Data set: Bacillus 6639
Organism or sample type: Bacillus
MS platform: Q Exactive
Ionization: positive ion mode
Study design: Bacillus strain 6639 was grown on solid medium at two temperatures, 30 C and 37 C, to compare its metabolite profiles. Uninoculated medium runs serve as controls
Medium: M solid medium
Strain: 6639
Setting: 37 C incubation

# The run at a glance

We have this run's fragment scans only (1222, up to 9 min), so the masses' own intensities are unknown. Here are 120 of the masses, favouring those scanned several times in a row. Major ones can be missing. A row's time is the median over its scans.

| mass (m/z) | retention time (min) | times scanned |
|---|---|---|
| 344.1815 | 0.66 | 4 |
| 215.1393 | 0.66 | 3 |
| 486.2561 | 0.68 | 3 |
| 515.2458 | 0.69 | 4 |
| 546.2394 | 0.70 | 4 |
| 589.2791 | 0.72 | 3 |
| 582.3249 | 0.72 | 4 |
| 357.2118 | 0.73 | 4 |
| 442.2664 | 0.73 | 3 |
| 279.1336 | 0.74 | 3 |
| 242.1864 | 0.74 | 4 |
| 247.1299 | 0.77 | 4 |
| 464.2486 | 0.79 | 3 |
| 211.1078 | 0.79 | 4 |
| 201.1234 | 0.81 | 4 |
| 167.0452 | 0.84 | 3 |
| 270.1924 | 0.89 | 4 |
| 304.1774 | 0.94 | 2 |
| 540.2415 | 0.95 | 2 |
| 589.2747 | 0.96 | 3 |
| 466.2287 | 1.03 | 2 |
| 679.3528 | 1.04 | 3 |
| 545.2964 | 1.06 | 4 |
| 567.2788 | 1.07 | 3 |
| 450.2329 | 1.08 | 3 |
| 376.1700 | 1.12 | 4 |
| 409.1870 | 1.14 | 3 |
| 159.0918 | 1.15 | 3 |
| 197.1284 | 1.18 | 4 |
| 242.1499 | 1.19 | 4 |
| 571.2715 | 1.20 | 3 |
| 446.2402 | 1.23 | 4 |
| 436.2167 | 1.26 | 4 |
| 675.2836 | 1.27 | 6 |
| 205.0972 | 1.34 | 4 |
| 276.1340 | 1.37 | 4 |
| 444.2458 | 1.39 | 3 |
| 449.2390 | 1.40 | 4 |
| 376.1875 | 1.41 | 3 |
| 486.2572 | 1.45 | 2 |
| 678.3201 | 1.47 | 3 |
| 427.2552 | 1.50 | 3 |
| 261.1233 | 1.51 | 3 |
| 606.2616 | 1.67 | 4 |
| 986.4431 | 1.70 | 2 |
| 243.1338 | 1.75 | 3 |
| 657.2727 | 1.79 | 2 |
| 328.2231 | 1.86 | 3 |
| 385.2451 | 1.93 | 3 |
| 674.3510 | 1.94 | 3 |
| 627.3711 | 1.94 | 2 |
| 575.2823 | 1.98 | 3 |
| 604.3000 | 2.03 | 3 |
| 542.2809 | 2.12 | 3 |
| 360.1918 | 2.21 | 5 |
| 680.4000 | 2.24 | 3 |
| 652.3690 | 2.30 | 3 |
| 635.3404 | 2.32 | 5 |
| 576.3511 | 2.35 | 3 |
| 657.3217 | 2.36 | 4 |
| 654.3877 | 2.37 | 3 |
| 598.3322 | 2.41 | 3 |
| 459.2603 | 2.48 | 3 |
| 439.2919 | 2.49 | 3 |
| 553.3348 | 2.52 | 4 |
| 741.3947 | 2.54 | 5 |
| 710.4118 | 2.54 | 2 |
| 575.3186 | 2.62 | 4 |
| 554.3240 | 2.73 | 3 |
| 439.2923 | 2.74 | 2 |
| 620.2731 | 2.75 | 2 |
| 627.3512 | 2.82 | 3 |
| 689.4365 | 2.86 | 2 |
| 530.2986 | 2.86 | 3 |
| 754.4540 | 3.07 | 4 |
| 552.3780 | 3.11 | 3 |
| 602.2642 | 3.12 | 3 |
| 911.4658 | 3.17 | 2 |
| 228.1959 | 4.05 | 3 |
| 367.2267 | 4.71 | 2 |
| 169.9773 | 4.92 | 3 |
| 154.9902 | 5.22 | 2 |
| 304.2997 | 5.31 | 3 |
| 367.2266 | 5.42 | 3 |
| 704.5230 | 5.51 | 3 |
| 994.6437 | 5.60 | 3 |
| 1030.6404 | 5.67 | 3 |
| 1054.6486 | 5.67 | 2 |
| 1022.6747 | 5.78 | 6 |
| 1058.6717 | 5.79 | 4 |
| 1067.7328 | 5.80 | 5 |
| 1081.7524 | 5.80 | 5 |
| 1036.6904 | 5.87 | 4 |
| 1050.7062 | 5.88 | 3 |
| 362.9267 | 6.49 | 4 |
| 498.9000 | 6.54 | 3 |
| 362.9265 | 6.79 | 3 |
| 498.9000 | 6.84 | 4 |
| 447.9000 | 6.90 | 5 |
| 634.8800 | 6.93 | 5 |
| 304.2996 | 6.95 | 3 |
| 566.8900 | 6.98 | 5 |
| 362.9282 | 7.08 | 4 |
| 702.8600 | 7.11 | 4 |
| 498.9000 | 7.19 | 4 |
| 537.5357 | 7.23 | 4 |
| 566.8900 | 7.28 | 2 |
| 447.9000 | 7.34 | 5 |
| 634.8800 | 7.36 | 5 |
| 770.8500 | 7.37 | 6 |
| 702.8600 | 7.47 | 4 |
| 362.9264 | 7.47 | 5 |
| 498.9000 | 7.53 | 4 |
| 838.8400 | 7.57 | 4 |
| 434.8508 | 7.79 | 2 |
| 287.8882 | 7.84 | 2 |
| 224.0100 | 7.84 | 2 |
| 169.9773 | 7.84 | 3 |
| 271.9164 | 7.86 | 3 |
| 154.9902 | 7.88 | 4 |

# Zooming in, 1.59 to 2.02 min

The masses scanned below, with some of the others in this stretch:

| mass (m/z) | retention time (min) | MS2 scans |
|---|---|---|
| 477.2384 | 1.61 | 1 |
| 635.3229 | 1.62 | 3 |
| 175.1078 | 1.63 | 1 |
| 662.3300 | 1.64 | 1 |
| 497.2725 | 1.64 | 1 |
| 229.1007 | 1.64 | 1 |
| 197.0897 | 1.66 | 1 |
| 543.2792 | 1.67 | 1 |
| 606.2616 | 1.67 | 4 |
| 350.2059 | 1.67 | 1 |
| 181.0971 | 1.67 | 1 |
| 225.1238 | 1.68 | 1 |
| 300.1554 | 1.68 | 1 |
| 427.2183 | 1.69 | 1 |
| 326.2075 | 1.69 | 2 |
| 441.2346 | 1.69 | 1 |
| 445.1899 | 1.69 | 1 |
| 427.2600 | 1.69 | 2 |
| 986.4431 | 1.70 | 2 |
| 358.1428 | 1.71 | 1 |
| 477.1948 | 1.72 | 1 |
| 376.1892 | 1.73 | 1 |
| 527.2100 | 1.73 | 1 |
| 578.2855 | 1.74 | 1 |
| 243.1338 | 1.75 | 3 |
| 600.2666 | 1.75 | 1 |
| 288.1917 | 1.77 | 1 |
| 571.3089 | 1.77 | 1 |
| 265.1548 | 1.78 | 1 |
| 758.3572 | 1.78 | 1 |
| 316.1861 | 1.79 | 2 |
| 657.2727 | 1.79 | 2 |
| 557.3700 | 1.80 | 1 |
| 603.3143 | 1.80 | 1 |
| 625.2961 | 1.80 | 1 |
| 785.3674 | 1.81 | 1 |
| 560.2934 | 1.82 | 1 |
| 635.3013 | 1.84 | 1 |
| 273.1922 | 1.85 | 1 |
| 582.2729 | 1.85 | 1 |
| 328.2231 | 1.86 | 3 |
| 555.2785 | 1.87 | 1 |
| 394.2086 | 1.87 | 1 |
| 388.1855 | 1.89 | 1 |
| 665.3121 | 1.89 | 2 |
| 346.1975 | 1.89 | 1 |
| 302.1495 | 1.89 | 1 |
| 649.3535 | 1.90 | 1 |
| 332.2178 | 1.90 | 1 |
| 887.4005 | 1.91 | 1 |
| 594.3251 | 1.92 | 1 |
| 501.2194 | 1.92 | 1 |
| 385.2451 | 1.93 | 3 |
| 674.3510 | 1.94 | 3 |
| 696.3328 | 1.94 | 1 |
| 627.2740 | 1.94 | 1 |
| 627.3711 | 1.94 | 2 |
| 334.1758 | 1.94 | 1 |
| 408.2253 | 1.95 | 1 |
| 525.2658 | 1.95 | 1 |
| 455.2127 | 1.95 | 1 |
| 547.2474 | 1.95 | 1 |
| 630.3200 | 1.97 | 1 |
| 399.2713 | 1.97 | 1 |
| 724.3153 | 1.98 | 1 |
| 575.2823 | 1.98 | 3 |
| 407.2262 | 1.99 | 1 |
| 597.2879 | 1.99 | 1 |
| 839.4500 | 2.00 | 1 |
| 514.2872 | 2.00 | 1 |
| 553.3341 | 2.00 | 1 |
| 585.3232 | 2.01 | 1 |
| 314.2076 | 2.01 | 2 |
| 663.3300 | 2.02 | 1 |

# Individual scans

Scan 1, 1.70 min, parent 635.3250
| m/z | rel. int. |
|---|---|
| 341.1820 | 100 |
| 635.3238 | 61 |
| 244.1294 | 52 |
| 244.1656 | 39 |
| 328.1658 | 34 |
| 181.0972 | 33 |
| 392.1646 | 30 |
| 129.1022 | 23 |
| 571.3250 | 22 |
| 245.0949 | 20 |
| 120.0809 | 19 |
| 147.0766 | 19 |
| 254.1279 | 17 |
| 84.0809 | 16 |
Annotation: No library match. No confident formula. By mass alone: 147.0766 C5H11N2O3+, 129.1022 C6H13N2O+, 120.0809 C8H10N+, 84.0809 C5H10N+.

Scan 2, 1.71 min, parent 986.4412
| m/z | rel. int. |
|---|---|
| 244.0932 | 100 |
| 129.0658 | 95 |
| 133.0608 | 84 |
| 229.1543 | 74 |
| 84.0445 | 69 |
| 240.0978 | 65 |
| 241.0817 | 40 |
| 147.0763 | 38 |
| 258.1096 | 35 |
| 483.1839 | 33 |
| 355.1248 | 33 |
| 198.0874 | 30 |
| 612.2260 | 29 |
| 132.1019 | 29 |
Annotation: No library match. No confident formula. By mass alone: 147.0763 C5H11N2O3+, 132.1019 C6H14NO2+, 129.0658 C5H9N2O2+, 84.0445 C4H6NO+.

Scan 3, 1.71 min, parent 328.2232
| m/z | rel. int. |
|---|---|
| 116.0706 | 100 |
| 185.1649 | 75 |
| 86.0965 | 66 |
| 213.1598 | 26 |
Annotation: C16H30N3O4+; most likely C16H29N3O4 as [M+H]+. No structure assigned. Class: Carboxylic acids and derivatives.
Peak assignments:
- 86.0965: C5H12N+
- 116.0706: C5H10NO2+
- 185.1649: C10H21N2O+
- 213.1598: C11H21N2O2+
Possible structures for C16H29N3O4 [M+H]+ (probability):
- Ile-Val-Pro, CCC(C)C(N)C(=O)NC(C(=O)N1CCCC1C(=O)O)C(C)C: 0.10
- Val-Ile-Pro, CCC(C)C(NC(=O)C(N)C(C)C)C(=O)N1CCCC1C(=O)O: 0.08
- Leu-Val-Pro, CC(C)CC(N)C(=O)NC(C(=O)N1CCCC1C(=O)O)C(C)C: 0.06
- Val-Leu-Pro, CC(C)CC(NC(=O)C(N)C(C)C)C(=O)N1CCCC1C(=O)O: 0.04
- other: 0.72

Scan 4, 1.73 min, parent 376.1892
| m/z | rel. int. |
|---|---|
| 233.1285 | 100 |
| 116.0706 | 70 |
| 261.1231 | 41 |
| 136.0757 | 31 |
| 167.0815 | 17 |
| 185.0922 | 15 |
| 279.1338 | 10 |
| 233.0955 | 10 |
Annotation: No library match. Ranked ion formulas (unconfirmed): C16H30N3O5S+ 0.11. By mass alone: 167.0815 C8H11N2O2+, 136.0757 C8H10NO+, 116.0706 C5H10NO2+.

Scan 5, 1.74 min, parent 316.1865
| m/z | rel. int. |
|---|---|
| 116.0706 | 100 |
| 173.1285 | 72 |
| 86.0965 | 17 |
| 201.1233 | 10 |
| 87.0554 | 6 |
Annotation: C14H26N3O5+; most likely C14H25N3O5 as [M+H]+. No structure assigned. Class: Carboxylic acids and derivatives.
Peak assignments:
- 86.0965: C5H12N+
- 87.0554: C3H7N2O+
- 116.0706: C5H10NO2+
- 173.1285: C8H17N2O2+
- 201.1233: C9H17N2O3+
Possible structures for C14H25N3O5 [M+H]+ (probability):
- Thr-Val-Pro, CC(C)C(NC(=O)C(N)C(C)O)C(=O)N1CCCC1C(=O)O: 0.29
- Val-Thr-Pro, CC(C)C(N)C(=O)NC(C(=O)N1CCCC1C(=O)O)C(C)O: 0.05
- Leu-Ser-Pro, CC(C)CC(N)C(=O)NC(CO)C(=O)N1CCCC1C(=O)O: 0.04
- Ser-Leu-Pro, CC(C)CC(NC(=O)C(N)CO)C(=O)N1CCCC1C(=O)O: 0.04
- other: 0.58

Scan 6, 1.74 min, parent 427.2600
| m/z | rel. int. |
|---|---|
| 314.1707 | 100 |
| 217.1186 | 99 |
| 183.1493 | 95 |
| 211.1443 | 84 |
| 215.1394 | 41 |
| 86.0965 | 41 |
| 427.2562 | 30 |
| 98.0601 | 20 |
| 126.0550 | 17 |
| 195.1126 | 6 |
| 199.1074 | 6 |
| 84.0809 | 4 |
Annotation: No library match. No confident formula. By mass alone: 126.0550 C6H8NO2+, 98.0601 C5H8NO+, 86.0965 C5H12N+.

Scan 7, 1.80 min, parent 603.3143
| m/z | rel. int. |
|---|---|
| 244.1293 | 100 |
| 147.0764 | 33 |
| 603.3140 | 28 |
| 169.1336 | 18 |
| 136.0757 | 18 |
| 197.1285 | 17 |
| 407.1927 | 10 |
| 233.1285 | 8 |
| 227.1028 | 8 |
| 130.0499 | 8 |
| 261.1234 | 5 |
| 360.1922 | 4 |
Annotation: Likely CC(C)C(N)C(=O)N1CCCC1C(=O)NC(Cc1ccc(O)cc1)C(=O)N1CCCC1C(=O)NC(CCC(N)=O)C(=O)O or a close isomer (C29H42N6O8, [M+H]+). Class: Polypeptides.
Peak assignments:
- 130.0499: C5H8NO3+
- 136.0757: C8H10NO+
- 147.0764: C5H11N2O3+
- 169.1336: C9H17N2O+
- 197.1285: C10H17N2O2+
- 227.1028: C10H15N2O4+
- 233.1285: C13H17N2O2+
- 244.1293: C10H18N3O4+
- 261.1234: C14H17N2O3+
- 360.1922: C19H26N3O4+
- 407.1927: C19H27N4O6+
- 603.3140: C29H43N6O8+ precursor

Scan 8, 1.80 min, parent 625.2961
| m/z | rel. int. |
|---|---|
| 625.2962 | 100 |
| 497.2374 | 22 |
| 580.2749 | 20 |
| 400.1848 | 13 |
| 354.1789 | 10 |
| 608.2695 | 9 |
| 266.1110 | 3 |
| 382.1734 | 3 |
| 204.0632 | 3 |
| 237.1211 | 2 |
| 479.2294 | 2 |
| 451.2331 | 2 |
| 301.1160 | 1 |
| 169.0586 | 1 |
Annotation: Comes out with scan 7, and the two masses fit one molecule, C29H42N6O8, as [M+H]+ there and [M+Na]+ here. Tentatively CC(C)C(N)C(=O)N1CCCC1C(=O)NC(Cc1ccc(O)cc1)C(=O)N1CCCC1C(=O)NC(CCC(N)=O)C(=O)O or a related isomer (C29H42N6O8, [M+Na]+). Class: Polypeptides.
Peak assignments:
- 169.0586: C5H10N2NaO3+
- 204.0632: C9H11NNaO3+
- 237.1211: C10H18N2NaO3+
- 266.1110: C10H17N3NaO4+
- 301.1160: C14H18N2NaO4+
- 354.1789: C18H25N3NaO3+
- 400.1848: C19H27N3NaO5+
- 479.2294: C26H31N4O5+
- 497.2374: C24H34N4NaO6+
- 580.2749: C28H39N5NaO7+
- 608.2695: C29H39N5NaO8+
- 625.2962: C29H42N6NaO8+ precursor

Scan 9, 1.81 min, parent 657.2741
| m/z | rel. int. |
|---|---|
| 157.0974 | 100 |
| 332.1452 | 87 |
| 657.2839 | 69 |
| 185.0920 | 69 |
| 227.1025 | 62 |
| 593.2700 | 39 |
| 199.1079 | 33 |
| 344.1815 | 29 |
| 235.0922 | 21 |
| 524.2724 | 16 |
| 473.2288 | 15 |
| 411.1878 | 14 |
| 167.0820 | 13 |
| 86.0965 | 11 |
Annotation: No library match. No confident formula. By mass alone: 167.0820 C8H11N2O2+, 157.0974 C7H13N2O2+, 86.0965 C5H12N+.

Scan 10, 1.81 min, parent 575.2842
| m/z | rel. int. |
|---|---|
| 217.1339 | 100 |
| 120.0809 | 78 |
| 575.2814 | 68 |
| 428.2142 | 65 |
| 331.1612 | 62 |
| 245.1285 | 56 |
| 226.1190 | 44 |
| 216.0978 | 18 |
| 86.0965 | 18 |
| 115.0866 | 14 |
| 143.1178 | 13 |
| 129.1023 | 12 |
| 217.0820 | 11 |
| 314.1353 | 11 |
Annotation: Likely NC(=O)CCC(NC(=O)C1CCCN1C(=O)C1CCCN1C(=O)C(N)Cc1ccccc1)C(=O)NC(CO)C(=O)O or a close isomer (C27H38N6O8, [M+H]+).
Peak assignments:
- 86.0965: C5H12N+
- 115.0866: C5H11N2O+
- 120.0809: C8H10N+
- 129.1023: C6H13N2O+
- 143.1178: C7H15N2O+
- 216.0978: C8H14N3O4+
- 217.0820: C8H13N2O5+
- 217.1339: C13H17N2O+
- 226.1190: C10H16N3O3+
- 245.1285: C14H17N2O2+
- 314.1353: C13H20N3O6+
- 331.1612: C13H23N4O6+
- 428.2142: C18H30N5O7+
- 575.2814: C27H39N6O8+ precursor

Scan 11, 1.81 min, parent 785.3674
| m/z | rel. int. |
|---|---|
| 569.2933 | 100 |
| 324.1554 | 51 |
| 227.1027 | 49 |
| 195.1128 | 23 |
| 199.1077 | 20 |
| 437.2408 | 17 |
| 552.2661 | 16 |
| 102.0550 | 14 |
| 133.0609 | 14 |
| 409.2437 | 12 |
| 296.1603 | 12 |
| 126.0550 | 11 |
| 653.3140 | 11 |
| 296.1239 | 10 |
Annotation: C33H53N8O14+; most likely C33H52N8O14 as [M+H]+. No structure assigned.
Peak assignments:
- 102.0550: C4H8NO2+
- 126.0550: C6H8NO2+
- 133.0609: C4H9N2O3+
- 195.1128: C10H15N2O2+
- 199.1077: C9H15N2O3+
- 227.1027: C10H15N2O4+
- 296.1239: C13H18N3O5+
- 296.1603: C14H22N3O4+
- 324.1554: C15H22N3O5+
- 653.3140: C29H45N6O11+

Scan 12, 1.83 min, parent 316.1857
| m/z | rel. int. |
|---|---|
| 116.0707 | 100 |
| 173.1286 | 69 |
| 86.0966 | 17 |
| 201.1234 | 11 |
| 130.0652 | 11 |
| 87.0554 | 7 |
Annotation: C14H26N3O5+; most likely C14H25N3O5 as [M+H]+. No structure assigned. Class: Carboxylic acids and derivatives.
Peak assignments:
- 86.0966: C5H12N+
- 87.0554: C3H7N2O+
- 116.0707: C5H10NO2+
- 130.0652: C9H8N+
- 173.1286: C8H17N2O2+
- 201.1234: C9H17N2O3+
Possible structures for C14H25N3O5 [M+H]+ (probability):
- Ser-Ile-Pro, CCC(C)C(NC(=O)C(N)CO)C(=O)N1CCCC1C(=O)O: 0.22
- Ser-Leu-Pro, CC(C)CC(NC(=O)C(N)CO)C(=O)N1CCCC1C(=O)O: 0.17
- other: 0.61

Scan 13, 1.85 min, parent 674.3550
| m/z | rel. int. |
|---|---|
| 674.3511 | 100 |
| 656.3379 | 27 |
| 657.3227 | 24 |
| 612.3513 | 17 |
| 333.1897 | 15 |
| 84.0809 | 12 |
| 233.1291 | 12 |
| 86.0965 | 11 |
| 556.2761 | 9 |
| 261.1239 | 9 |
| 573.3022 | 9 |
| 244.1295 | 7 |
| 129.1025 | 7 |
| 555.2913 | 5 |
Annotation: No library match. No confident formula. By mass alone: 129.1025 C6H13N2O+, 86.0965 C5H12N+, 84.0809 C5H10N+.

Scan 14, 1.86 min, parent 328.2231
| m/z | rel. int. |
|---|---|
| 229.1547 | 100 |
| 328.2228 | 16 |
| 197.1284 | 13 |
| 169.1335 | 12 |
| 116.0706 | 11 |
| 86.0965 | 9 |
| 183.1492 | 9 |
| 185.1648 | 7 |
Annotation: C16H30N3O4+; most likely C16H29N3O4 as [M+H]+. No structure assigned. Class: Carboxylic acids and derivatives.
Peak assignments:
- 86.0965: C5H12N+
- 116.0706: C5H10NO2+
- 169.1335: C9H17N2O+
- 183.1492: C10H19N2O+
- 185.1648: C10H21N2O+
- 197.1284: C10H17N2O2+
- 229.1547: C11H21N2O3+
- 328.2228: C16H30N3O4+ precursor

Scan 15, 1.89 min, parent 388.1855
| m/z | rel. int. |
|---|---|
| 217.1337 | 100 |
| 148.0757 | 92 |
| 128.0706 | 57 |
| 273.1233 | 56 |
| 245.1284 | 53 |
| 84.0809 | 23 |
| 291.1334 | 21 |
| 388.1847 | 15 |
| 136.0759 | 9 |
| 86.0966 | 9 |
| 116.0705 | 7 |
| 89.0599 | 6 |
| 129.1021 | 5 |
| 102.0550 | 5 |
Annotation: Tentative composition C20H26N3O5+. Class: Carboxylic acids and derivatives.
Peak assignments:
- 84.0809: C5H10N+
- 86.0966: C5H12N+
- 102.0550: C4H8NO2+
- 116.0705: C5H10NO2+
- 128.0706: C6H10NO2+
- 129.1021: C6H13N2O+
- 136.0759: C8H10NO+
- 148.0757: C9H10NO+
- 217.1337: C13H17N2O+
- 245.1284: C14H17N2O2+
- 273.1233: C15H17N2O3+
- 291.1334: C15H19N2O4+
- 388.1847: C20H26N3O5+ precursor

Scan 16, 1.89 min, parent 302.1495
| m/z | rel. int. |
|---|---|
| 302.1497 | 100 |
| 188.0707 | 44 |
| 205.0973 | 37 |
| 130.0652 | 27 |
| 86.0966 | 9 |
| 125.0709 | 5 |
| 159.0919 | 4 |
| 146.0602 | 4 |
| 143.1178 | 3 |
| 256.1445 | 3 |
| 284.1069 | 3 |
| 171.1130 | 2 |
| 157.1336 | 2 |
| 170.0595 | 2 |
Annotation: Tentatively prolyltryptophan, O=C(O)C(Cc1c[nH]c2ccccc12)NC(=O)C1CCCN1 or a related isomer (C16H19N3O3, [M+H]+). Class: Carboxylic acids and derivatives.
Peak assignments:
- 86.0966: C5H12N+
- 125.0709: C6H9N2O+
- 130.0652: C9H8N+
- 143.1178: C7H15N2O+
- 146.0602: C9H8NO+
- 159.0919: C10H11N2+
- 170.0595: C11H8NO+
- 171.1130: C8H15N2O2+
- 188.0707: C11H10NO2+
- 205.0973: C11H13N2O2+
- 256.1445: C15H18N3O+
- 302.1497: C16H20N3O3+ precursor

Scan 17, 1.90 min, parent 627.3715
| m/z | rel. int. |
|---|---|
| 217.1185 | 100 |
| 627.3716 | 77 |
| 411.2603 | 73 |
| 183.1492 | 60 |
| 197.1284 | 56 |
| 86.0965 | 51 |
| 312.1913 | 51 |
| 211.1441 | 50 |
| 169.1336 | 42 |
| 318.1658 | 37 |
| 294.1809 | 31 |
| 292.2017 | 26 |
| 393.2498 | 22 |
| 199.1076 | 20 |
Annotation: Tentatively CCC(C)C(NC(=O)C1CCCN1C(=O)C(N)C(C)C)C(=O)NC(C(=O)N1CCCC1C(=O)NC(C(=O)O)C(C)O)C(C)O or a related isomer (C29H50N6O9, [M+H]+). Class: Polypeptides.
Peak assignments:
- 86.0965: C5H12N+
- 169.1336: C9H17N2O+
- 183.1492: C10H19N2O+
- 197.1284: C10H17N2O2+
- 199.1076: C9H15N2O3+
- 211.1441: C11H19N2O2+
- 217.1185: C9H17N2O4+
- 292.2017: C16H26N3O2+
- 294.1809: C15H24N3O3+
- 312.1913: C15H26N3O4+
- 318.1658: C13H24N3O6+
- 627.3716: C29H51N6O9+ precursor
Possible structures for C29H50N6O9 [M+H]+ (probability):
- CCC(C)C(NC(=O)C1CCCN1C(=O)C(N)C(C)C)C(=O)NC(C(=O)N1CCCC1C(=O)NC(C(=O)O)C(C)O)C(C)O: 0.26
- CC(C)CC(NC(=O)C1CCCN1C(=O)C(N)C(C)C)C(=O)NC(C(=O)N1CCCC1C(=O)NC(C(=O)O)C(C)O)C(C)O (in silico): 0.06
- other: 0.68

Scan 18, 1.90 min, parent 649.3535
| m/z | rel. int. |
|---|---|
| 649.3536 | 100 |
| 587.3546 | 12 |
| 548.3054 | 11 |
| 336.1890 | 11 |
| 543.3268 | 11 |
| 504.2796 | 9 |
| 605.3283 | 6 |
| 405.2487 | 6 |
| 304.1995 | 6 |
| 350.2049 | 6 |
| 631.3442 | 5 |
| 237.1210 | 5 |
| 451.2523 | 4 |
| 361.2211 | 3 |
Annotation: Elutes with scan 17, and the two masses fit one molecule, C29H50N6O9, as [M+H]+ there and [M+Na]+ here. Tentatively CCC(C)C(NC(=O)C1CCCN1C(=O)C(N)C(C)C)C(=O)NC(C(=O)N1CCCC1C(=O)NC(C(=O)O)C(C)O)C(C)O or a related isomer (C29H50N6O9, [M+Na]+). Class: Polypeptides.
Peak assignments:
- 237.1210: C10H18N2NaO3+
- 304.1995: C15H27N3NaO2+
- 350.2049: C16H29N3NaO4+
- 504.2796: C23H39N5NaO6+
- 548.3054: C25H43N5NaO7+
- 587.3546: C28H48N6NaO6+
- 631.3442: C29H48N6NaO8+
- 649.3536: C29H50N6NaO9+ precursor
Possible structures for C29H50N6O9 [M+Na]+ (probability):
- CCC(C)C(NC(=O)C1CCCN1C(=O)C(N)C(C)C)C(=O)NC(C(=O)N1CCCC1C(=O)NC(C(=O)O)C(C)O)C(C)O: 0.18
- other: 0.82

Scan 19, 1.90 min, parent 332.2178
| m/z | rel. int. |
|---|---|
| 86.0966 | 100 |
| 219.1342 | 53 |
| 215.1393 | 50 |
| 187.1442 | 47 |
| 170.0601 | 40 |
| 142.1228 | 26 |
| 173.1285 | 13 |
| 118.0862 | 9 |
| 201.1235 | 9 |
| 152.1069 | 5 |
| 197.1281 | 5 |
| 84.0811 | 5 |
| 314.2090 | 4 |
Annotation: Tentatively Ile-Thr-Val, CCC(C)C(N)C(=O)NC(C(=O)NC(C(=O)O)C(C)C)C(C)O or a related isomer (C15H29N3O5, [M+H]+). Class: Polypeptides.
Peak assignments:
- 84.0811: C5H10N+
- 86.0966: C5H12N+
- 118.0862: C5H12NO2+
- 142.1228: C8H16NO+
- 152.1069: C9H14NO+
- 170.0601: C11H8NO+
- 173.1285: C8H17N2O2+
- 187.1442: C9H19N2O2+
- 197.1281: C10H17N2O2+
- 201.1235: C9H17N2O3+
- 215.1393: C10H19N2O3+
- 219.1342: C9H19N2O4+
Possible structures for C15H29N3O5 [M+H]+ (probability):
- Ile-Thr-Val, CCC(C)C(N)C(=O)NC(C(=O)NC(C(=O)O)C(C)C)C(C)O: 0.41
- Leu-Thr-Val, CC(C)CC(N)C(=O)NC(C(=O)NC(C(=O)O)C(C)C)C(C)O: 0.07
- other: 0.52

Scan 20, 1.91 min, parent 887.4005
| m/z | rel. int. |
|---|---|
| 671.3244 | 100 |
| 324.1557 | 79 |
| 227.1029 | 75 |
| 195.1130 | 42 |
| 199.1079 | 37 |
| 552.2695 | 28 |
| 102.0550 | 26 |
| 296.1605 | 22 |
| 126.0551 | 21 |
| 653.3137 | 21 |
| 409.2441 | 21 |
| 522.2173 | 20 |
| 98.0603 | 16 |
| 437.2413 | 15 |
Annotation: Tentative composition C37H59N8O17+.
Peak assignments:
- 98.0603: C5H8NO+
- 102.0550: C4H8NO2+
- 126.0551: C6H8NO2+
- 195.1130: C10H15N2O2+
- 199.1079: C9H15N2O3+
- 227.1029: C10H15N2O4+
- 296.1605: C14H22N3O4+
- 324.1557: C15H22N3O5+
- 437.2413: C22H29N8O2+

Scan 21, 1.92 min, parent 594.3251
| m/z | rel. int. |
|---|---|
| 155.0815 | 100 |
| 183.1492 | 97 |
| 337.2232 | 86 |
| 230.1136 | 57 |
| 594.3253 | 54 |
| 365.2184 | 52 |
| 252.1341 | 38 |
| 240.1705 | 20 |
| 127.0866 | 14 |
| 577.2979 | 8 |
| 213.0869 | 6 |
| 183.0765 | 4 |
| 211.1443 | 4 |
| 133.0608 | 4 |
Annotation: Tentatively CCC(C)C(NC(=O)C1CCCN1C(=O)CNC(=O)C1CCCN1)C(=O)N1CCCC1C(=O)NC(CC(N)=O)C(=O)O or a related isomer (C27H43N7O8, [M+H]+).
Peak assignments:
- 127.0866: C6H11N2O+
- 133.0608: C4H9N2O3+
- 155.0815: C7H11N2O2+
- 183.0765: C8H11N2O3+
- 183.1492: C10H19N2O+
- 211.1443: C11H19N2O2+
- 213.0869: C9H13N2O4+
- 230.1136: C9H16N3O4+
- 240.1705: C12H22N3O2+
- 252.1341: C12H18N3O3+
- 577.2979: C27H41N6O8+
- 594.3253: C27H44N7O8+ precursor

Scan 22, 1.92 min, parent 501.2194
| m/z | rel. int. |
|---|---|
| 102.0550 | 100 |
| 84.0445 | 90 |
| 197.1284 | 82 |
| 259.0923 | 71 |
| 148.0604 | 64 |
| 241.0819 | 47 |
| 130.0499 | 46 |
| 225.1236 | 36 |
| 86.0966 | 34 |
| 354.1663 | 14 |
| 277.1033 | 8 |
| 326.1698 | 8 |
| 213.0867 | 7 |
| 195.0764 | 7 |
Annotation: C21H33N4O10+; most likely C21H32N4O10 as [M+H]+. No structure assigned.
Peak assignments:
- 84.0445: C4H6NO+
- 86.0966: C5H12N+
- 102.0550: C4H8NO2+
- 130.0499: C5H8NO3+
- 148.0604: C5H10NO4+
- 195.0764: C9H11N2O3+
- 197.1284: C10H17N2O2+
- 213.0867: C9H13N2O4+
- 225.1236: C11H17N2O3+
- 241.0819: C10H13N2O5+
- 259.0923: C10H15N2O6+
- 277.1033: C10H17N2O7+
- 354.1663: C16H24N3O6+
Possible structures for C21H32N4O10 [M+H]+ (probability):
- CC(C)CC(NC(=O)C1CCC(=O)N1)C(=O)NC(CCC(=O)O)C(=O)NC(CCC(=O)O)C(=O)O (in silico): 0.13
- CCC(C)C(NC(=O)C1CCC(=O)N1)C(=O)NC(CCC(=O)O)C(=O)NC(CCC(=O)O)C(=O)O (in silico): 0.05
- other: 0.82

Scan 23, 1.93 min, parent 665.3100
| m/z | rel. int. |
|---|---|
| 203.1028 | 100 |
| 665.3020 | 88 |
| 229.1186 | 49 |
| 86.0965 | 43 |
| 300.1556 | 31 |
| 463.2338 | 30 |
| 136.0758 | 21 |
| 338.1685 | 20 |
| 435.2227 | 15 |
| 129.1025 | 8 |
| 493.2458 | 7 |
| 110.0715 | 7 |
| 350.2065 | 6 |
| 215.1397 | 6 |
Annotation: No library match. No confident formula. By mass alone: 136.0758 C8H10NO+, 129.1025 C6H13N2O+, 110.0715 C5H8N3+, 86.0965 C5H12N+.

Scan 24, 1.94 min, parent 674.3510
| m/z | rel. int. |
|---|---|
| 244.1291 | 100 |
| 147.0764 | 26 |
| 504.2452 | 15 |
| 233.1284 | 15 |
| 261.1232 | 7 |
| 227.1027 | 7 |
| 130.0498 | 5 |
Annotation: Tentatively CC(N)C(=O)NC(C(=O)N1CCCC1C(=O)NC(Cc1ccc(O)cc1)C(=O)N1CCCC1C(=O)NC(CCC(N)=O)C(=O)O)C(C)C or a related isomer (C32H47N7O9, [M+H]+).
Peak assignments:
- 130.0498: C5H8NO3+
- 147.0764: C5H11N2O3+
- 227.1027: C10H15N2O4+
- 233.1284: C13H17N2O2+
- 244.1291: C10H18N3O4+
- 261.1232: C14H17N2O3+
- 504.2452: C24H34N5O7+

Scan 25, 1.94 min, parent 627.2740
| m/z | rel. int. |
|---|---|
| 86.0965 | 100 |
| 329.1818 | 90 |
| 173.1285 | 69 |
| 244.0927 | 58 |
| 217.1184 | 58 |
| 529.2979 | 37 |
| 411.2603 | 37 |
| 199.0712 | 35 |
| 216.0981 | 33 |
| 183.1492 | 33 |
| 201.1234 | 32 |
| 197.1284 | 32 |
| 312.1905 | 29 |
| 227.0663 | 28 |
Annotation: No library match. No confident formula. Neutral losses: H3PO4 to 529.2979. By mass alone: 173.1285 C8H17N2O2+, 86.0965 C5H12N+.

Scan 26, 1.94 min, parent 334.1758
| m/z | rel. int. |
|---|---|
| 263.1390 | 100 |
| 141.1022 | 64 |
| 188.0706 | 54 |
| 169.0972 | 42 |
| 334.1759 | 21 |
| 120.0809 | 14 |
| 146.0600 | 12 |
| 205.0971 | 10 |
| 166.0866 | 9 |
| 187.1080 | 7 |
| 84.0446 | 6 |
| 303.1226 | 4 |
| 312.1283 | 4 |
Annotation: Likely Ala-Pro-Phe, CC(N)C(=O)N1CCCC1C(=O)NC(Cc1ccccc1)C(=O)O or a close isomer (C17H23N3O4, [M+H]+).
Peak assignments:
- 84.0446: C4H6NO+
- 120.0809: C8H10N+
- 141.1022: C7H13N2O+
- 146.0600: C9H8NO+
- 166.0866: C9H12NO2+
- 169.0972: C8H13N2O2+
- 187.1080: C8H15N2O3+
- 188.0706: C11H10NO2+
- 205.0971: C11H13N2O2+
- 263.1390: C14H19N2O3+
- 334.1759: C17H24N3O4+ precursor

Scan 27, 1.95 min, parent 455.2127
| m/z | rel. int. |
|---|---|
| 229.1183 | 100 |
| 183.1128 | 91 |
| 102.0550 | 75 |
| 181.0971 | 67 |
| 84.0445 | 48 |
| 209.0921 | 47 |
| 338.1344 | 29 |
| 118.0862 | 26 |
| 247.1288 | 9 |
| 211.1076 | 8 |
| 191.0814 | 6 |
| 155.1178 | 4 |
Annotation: Tentative composition C20H31N4O8+.
Peak assignments:
- 84.0445: C4H6NO+
- 102.0550: C4H8NO2+
- 118.0862: C5H12NO2+
- 155.1178: C8H15N2O+
- 181.0971: C9H13N2O2+
- 183.1128: C9H15N2O2+
- 191.0814: C10H11N2O2+
- 209.0921: C10H13N2O3+
- 211.1076: C10H15N2O3+
- 229.1183: C10H17N2O4+
- 247.1288: C10H19N2O5+
- 338.1344: C15H20N3O6+
Possible structures for C20H32N4O9 [M+H-H2O]+ (probability):
- CC(C)C(NC(=O)C(CCC(=O)O)NC(=O)C1CCCN1C(=O)C(N)CCC(=O)O)C(=O)O (in silico): 0.12
- other: 0.88

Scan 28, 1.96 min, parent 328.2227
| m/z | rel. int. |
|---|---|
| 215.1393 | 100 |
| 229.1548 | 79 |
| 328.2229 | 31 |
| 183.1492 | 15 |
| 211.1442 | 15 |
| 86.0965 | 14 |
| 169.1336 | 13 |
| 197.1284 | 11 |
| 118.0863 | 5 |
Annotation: C16H30N3O4+; most likely C16H29N3O4 as [M+H]+. No structure assigned.
Peak assignments:
- 86.0965: C5H12N+
- 118.0863: C5H12NO2+
- 169.1336: C9H17N2O+
- 183.1492: C10H19N2O+
- 197.1284: C10H17N2O2+
- 211.1442: C11H19N2O2+
- 215.1393: C10H19N2O3+
- 229.1548: C11H21N2O3+
- 328.2229: C16H30N3O4+ precursor
Possible structures for C16H29N3O4 [M+H]+ (probability):
- Ile-Pro-Val, CCC(C)C(N)C(=O)N1CCCC1C(=O)NC(C(=O)O)C(C)C: 0.28
- Leu-Pro-Val, CC(C)CC(N)C(=O)N1CCCC1C(=O)NC(C(=O)O)C(C)C: 0.14
- Diprotin B, CC(C)CC(NC(=O)C1CCCN1C(=O)C(N)C(C)C)C(=O)O: 0.08
- CCC(C)C(NC(=O)C1CCCN1C(=O)C(N)C(C)C)C(=O)O: 0.06
- other: 0.44

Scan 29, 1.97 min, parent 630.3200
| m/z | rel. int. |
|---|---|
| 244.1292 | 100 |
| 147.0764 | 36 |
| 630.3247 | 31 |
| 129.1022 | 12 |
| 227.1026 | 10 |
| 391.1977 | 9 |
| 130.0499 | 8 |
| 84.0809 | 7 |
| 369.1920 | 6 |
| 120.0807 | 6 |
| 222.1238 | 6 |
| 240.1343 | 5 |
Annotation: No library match. Ranked ion formulas (unconfirmed): C24H48N5O14+ 0.10. By mass alone: 147.0764 C5H11N2O3+, 130.0499 C5H8NO3+, 129.1022 C6H13N2O+, 120.0807 C8H10N+, 84.0809 C5H10N+.

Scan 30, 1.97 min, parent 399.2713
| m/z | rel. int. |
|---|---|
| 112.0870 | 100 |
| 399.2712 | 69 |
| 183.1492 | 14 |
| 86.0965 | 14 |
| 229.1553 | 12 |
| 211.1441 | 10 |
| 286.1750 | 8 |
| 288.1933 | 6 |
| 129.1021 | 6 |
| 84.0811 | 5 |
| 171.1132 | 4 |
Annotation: Tentative composition C18H35N6O4+.
Peak assignments:
- 84.0811: C5H10N+
- 86.0965: C5H12N+
- 112.0870: C5H10N3+
- 129.1021: C6H13N2O+
- 171.1132: C8H15N2O2+
- 183.1492: C10H19N2O+
- 211.1441: C11H19N2O2+
- 229.1553: C11H21N2O3+
- 399.2712: C18H35N6O4+ precursor

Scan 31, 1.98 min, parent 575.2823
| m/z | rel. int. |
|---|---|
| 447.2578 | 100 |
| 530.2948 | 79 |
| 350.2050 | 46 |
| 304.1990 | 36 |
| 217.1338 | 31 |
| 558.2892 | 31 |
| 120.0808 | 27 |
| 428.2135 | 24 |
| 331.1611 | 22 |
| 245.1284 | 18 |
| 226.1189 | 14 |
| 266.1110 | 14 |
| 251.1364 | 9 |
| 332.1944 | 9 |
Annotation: Composition C27H39N6O8+; not identified further. Class: Polypeptides.
Peak assignments:
- 120.0808: C8H10N+
- 217.1338: C13H17N2O+
- 226.1189: C10H16N3O3+
- 245.1284: C14H17N2O2+
- 304.1990: C12H26N5O4+
- 331.1611: C13H23N4O6+
- 428.2135: C18H30N5O7+

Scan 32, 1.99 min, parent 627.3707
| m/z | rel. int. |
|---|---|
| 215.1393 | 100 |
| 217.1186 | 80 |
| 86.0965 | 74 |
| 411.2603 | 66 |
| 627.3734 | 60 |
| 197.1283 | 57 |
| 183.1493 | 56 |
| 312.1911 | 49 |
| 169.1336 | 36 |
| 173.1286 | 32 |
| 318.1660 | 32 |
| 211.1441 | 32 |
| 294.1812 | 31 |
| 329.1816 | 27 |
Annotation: Tentatively CCC(C)C(NC(=O)C1CCCN1C(=O)C(N)C(C)C)C(=O)NC(C(=O)N1CCCC1C(=O)NC(C(=O)O)C(C)O)C(C)O or a related isomer (C29H50N6O9, [M+H]+).
Peak assignments:
- 86.0965: C5H12N+
- 169.1336: C9H17N2O+
- 173.1286: C8H17N2O2+
- 183.1493: C10H19N2O+
- 197.1283: C10H17N2O2+
- 211.1441: C11H19N2O2+
- 215.1393: C10H19N2O3+
- 217.1186: C9H17N2O4+
- 294.1812: C15H24N3O3+
- 312.1911: C15H26N3O4+
- 318.1660: C13H24N3O6+
- 627.3734: C29H51N6O9+ precursor
Possible structures for C29H50N6O9 [M+H]+ (probability):
- CCC(C)C(NC(=O)C1CCCN1C(=O)C(N)C(C)C)C(=O)NC(C(=O)N1CCCC1C(=O)NC(C(=O)O)C(C)O)C(C)O: 0.26
- CC(C)CC(NC(=O)C1CCCN1C(=O)C(N)C(C)C)C(=O)NC(C(=O)N1CCCC1C(=O)NC(C(=O)O)C(C)O)C(C)O (in silico): 0.06
- other: 0.68

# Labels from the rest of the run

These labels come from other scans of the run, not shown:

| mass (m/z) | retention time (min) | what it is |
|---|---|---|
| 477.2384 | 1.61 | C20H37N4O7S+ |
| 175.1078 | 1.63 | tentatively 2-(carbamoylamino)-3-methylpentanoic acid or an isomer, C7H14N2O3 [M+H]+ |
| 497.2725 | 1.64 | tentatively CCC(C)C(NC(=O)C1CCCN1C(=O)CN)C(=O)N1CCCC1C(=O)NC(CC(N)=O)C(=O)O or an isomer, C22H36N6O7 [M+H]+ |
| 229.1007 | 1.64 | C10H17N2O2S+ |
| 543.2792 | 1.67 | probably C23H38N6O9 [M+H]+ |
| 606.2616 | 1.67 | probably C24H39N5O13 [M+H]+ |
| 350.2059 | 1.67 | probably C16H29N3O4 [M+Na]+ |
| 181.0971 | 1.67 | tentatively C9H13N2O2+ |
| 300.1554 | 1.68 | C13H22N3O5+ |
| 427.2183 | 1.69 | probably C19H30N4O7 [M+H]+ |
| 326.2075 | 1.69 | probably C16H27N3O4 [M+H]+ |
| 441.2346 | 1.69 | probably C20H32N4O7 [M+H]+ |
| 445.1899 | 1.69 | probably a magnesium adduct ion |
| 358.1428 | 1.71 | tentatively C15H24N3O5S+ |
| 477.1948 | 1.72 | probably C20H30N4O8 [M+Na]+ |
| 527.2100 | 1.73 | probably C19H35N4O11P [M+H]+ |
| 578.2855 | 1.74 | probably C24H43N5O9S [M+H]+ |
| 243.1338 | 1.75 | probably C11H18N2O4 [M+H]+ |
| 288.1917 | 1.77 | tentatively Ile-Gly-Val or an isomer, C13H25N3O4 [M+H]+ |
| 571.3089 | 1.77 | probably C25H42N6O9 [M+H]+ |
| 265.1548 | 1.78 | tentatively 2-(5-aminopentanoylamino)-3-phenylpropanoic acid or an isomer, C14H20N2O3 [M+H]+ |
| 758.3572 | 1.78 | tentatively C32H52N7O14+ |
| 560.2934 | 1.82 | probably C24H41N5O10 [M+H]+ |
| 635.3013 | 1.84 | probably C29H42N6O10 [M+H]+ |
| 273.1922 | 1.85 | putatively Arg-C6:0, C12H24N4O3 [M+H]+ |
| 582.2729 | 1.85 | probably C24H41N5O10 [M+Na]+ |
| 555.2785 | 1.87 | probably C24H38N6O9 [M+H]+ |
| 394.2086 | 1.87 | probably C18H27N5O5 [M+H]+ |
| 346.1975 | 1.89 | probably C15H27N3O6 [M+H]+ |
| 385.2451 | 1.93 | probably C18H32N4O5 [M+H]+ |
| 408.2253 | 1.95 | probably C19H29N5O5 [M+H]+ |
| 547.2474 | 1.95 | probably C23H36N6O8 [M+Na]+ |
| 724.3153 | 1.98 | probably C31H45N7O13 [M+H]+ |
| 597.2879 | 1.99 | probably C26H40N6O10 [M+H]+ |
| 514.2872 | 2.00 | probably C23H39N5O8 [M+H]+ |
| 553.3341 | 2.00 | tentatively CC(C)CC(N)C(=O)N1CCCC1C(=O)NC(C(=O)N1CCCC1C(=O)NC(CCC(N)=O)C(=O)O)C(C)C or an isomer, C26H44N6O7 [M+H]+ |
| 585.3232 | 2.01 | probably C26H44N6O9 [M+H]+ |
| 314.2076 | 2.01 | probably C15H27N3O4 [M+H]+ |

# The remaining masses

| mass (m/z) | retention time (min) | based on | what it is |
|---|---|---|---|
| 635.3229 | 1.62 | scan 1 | not assigned |
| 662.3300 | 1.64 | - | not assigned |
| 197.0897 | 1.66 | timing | probably [M+Na]+ of the molecule that gives 175.1078 (tentatively 2-(carbamoylamino)-3-methylpentanoic acid or an isomer) |
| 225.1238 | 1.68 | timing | probably [M+H-H2O]+ of the molecule that gives 243.1338 (C11H18N2O4) |
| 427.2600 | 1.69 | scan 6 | not assigned |
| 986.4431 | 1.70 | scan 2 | not assigned |
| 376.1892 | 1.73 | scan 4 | not assigned |
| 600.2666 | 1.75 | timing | probably [M+Na]+ of the molecule that gives 578.2855 (C24H43N5O9S) |
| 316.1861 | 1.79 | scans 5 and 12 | probably C14H25N3O5 [M+H]+ |
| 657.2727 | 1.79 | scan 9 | not assigned |
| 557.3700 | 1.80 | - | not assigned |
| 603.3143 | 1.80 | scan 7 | likely CC(C)C(N)C(=O)N1CCCC1C(=O)NC(Cc1ccc(O)cc1)C(=O)N1CCCC1C(=O)NC(CCC(N)=O)C(=O)O or an isomer, C29H42N6O8 [M+H]+ |
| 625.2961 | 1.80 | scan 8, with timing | probably [M+Na]+ of the molecule that gives 603.3143 (C29H42N6O8) |
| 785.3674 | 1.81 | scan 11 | probably C33H52N8O14 [M+H]+ |
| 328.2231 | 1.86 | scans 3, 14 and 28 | probably C16H29N3O4 [M+H]+ |
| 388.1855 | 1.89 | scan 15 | tentatively C20H26N3O5+ |
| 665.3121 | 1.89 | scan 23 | not assigned |
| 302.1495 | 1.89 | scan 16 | tentatively prolyltryptophan or an isomer, C16H19N3O3 [M+H]+ |
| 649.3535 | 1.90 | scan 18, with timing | probably [M+Na]+ of the molecule that gives 627.3711 (C29H50N6O9) |
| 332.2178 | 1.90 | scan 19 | tentatively Ile-Thr-Val or an isomer, C15H29N3O5 [M+H]+ |
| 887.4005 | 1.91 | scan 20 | tentatively C37H59N8O17+ |
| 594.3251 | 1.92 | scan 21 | tentatively CCC(C)C(NC(=O)C1CCCN1C(=O)CNC(=O)C1CCCN1)C(=O)N1CCCC1C(=O)NC(CC(N)=O)C(=O)O or an isomer, C27H43N7O8 [M+H]+ |
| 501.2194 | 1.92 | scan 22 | probably C21H32N4O10 [M+H]+ |
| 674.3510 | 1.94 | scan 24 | tentatively CC(N)C(=O)NC(C(=O)N1CCCC1C(=O)NC(Cc1ccc(O)cc1)C(=O)N1CCCC1C(=O)NC(CCC(N)=O)C(=O)O)C(C)C or an isomer, C32H47N7O9 [M+H]+ |
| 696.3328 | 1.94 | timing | probably [M+Na]+ of the molecule that gives 674.3510 (C32H47N7O9) |
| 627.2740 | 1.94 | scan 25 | not assigned |
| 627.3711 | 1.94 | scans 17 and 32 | tentatively CCC(C)C(NC(=O)C1CCCN1C(=O)C(N)C(C)C)C(=O)NC(C(=O)N1CCCC1C(=O)NC(C(=O)O)C(C)O)C(C)O or an isomer, C29H50N6O9 [M+H]+ |
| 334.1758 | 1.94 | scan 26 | likely Ala-Pro-Phe or an isomer, C17H23N3O4 [M+H]+ |
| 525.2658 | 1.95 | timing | probably [M+H]+ of the molecule that gives 547.2474 (C23H36N6O8) |
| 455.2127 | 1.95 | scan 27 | tentatively C20H31N4O8+ |
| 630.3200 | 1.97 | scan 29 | not assigned |
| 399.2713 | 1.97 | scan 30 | tentatively C18H35N6O4+ |
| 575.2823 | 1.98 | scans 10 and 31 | likely NC(=O)CCC(NC(=O)C1CCCN1C(=O)C1CCCN1C(=O)C(N)Cc1ccccc1)C(=O)NC(CO)C(=O)O or an isomer, C27H38N6O8 [M+H]+ |
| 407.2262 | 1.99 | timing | probably [M+Na]+ of the molecule that gives 385.2451 (C18H32N4O5) |
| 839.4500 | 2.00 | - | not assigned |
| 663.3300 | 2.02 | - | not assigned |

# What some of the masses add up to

- At 1.63 min, 2 masses probably come from one molecule, tentatively 2-(carbamoylamino)-3-methylpentanoic acid or an isomer (C7H14N2O3): 175.1078 [M+H]+ and 197.0897 [M+Na]+.
- At 1.74 min, 2 masses probably come from one molecule, C24H43N5O9S: 578.2855 [M+H]+ and 600.2666 [M+Na]+.
- At 1.75 min, 2 masses probably come from one molecule, C11H18N2O4: 243.1338 [M+H]+ and 225.1238 [M+H-H2O]+.
- At 1.80 min, 2 masses probably come from one molecule, likely CC(C)C(N)C(=O)N1CCCC1C(=O)NC(Cc1ccc(O)cc1)C(=O)N1CCCC1C(=O)NC(CCC(N)=O)C(=O)O or an isomer (C29H42N6O8): 603.3143 [M+H]+ and 625.2961 [M+Na]+.
- At 1.93 min, 2 masses probably come from one molecule, C18H32N4O5: 385.2451 [M+H]+ and 407.2262 [M+Na]+.
- At 1.94 min, 2 masses probably come from one molecule, tentatively CC(N)C(=O)NC(C(=O)N1CCCC1C(=O)NC(Cc1ccc(O)cc1)C(=O)N1CCCC1C(=O)NC(CCC(N)=O)C(=O)O)C(C)C or an isomer (C32H47N7O9): 674.3510 [M+H]+ and 696.3328 [M+Na]+.
- At 1.94 min, 2 masses probably come from one molecule, tentatively CCC(C)C(NC(=O)C1CCCN1C(=O)C(N)C(C)C)C(=O)NC(C(=O)N1CCCC1C(=O)NC(C(=O)O)C(C)O)C(C)O or an isomer (C29H50N6O9): 627.3711 [M+H]+ and 649.3535 [M+Na]+.
- At 1.95 min, 2 masses probably come from one molecule, C23H36N6O8: 547.2474 [M+Na]+ and 525.2658 [M+H]+.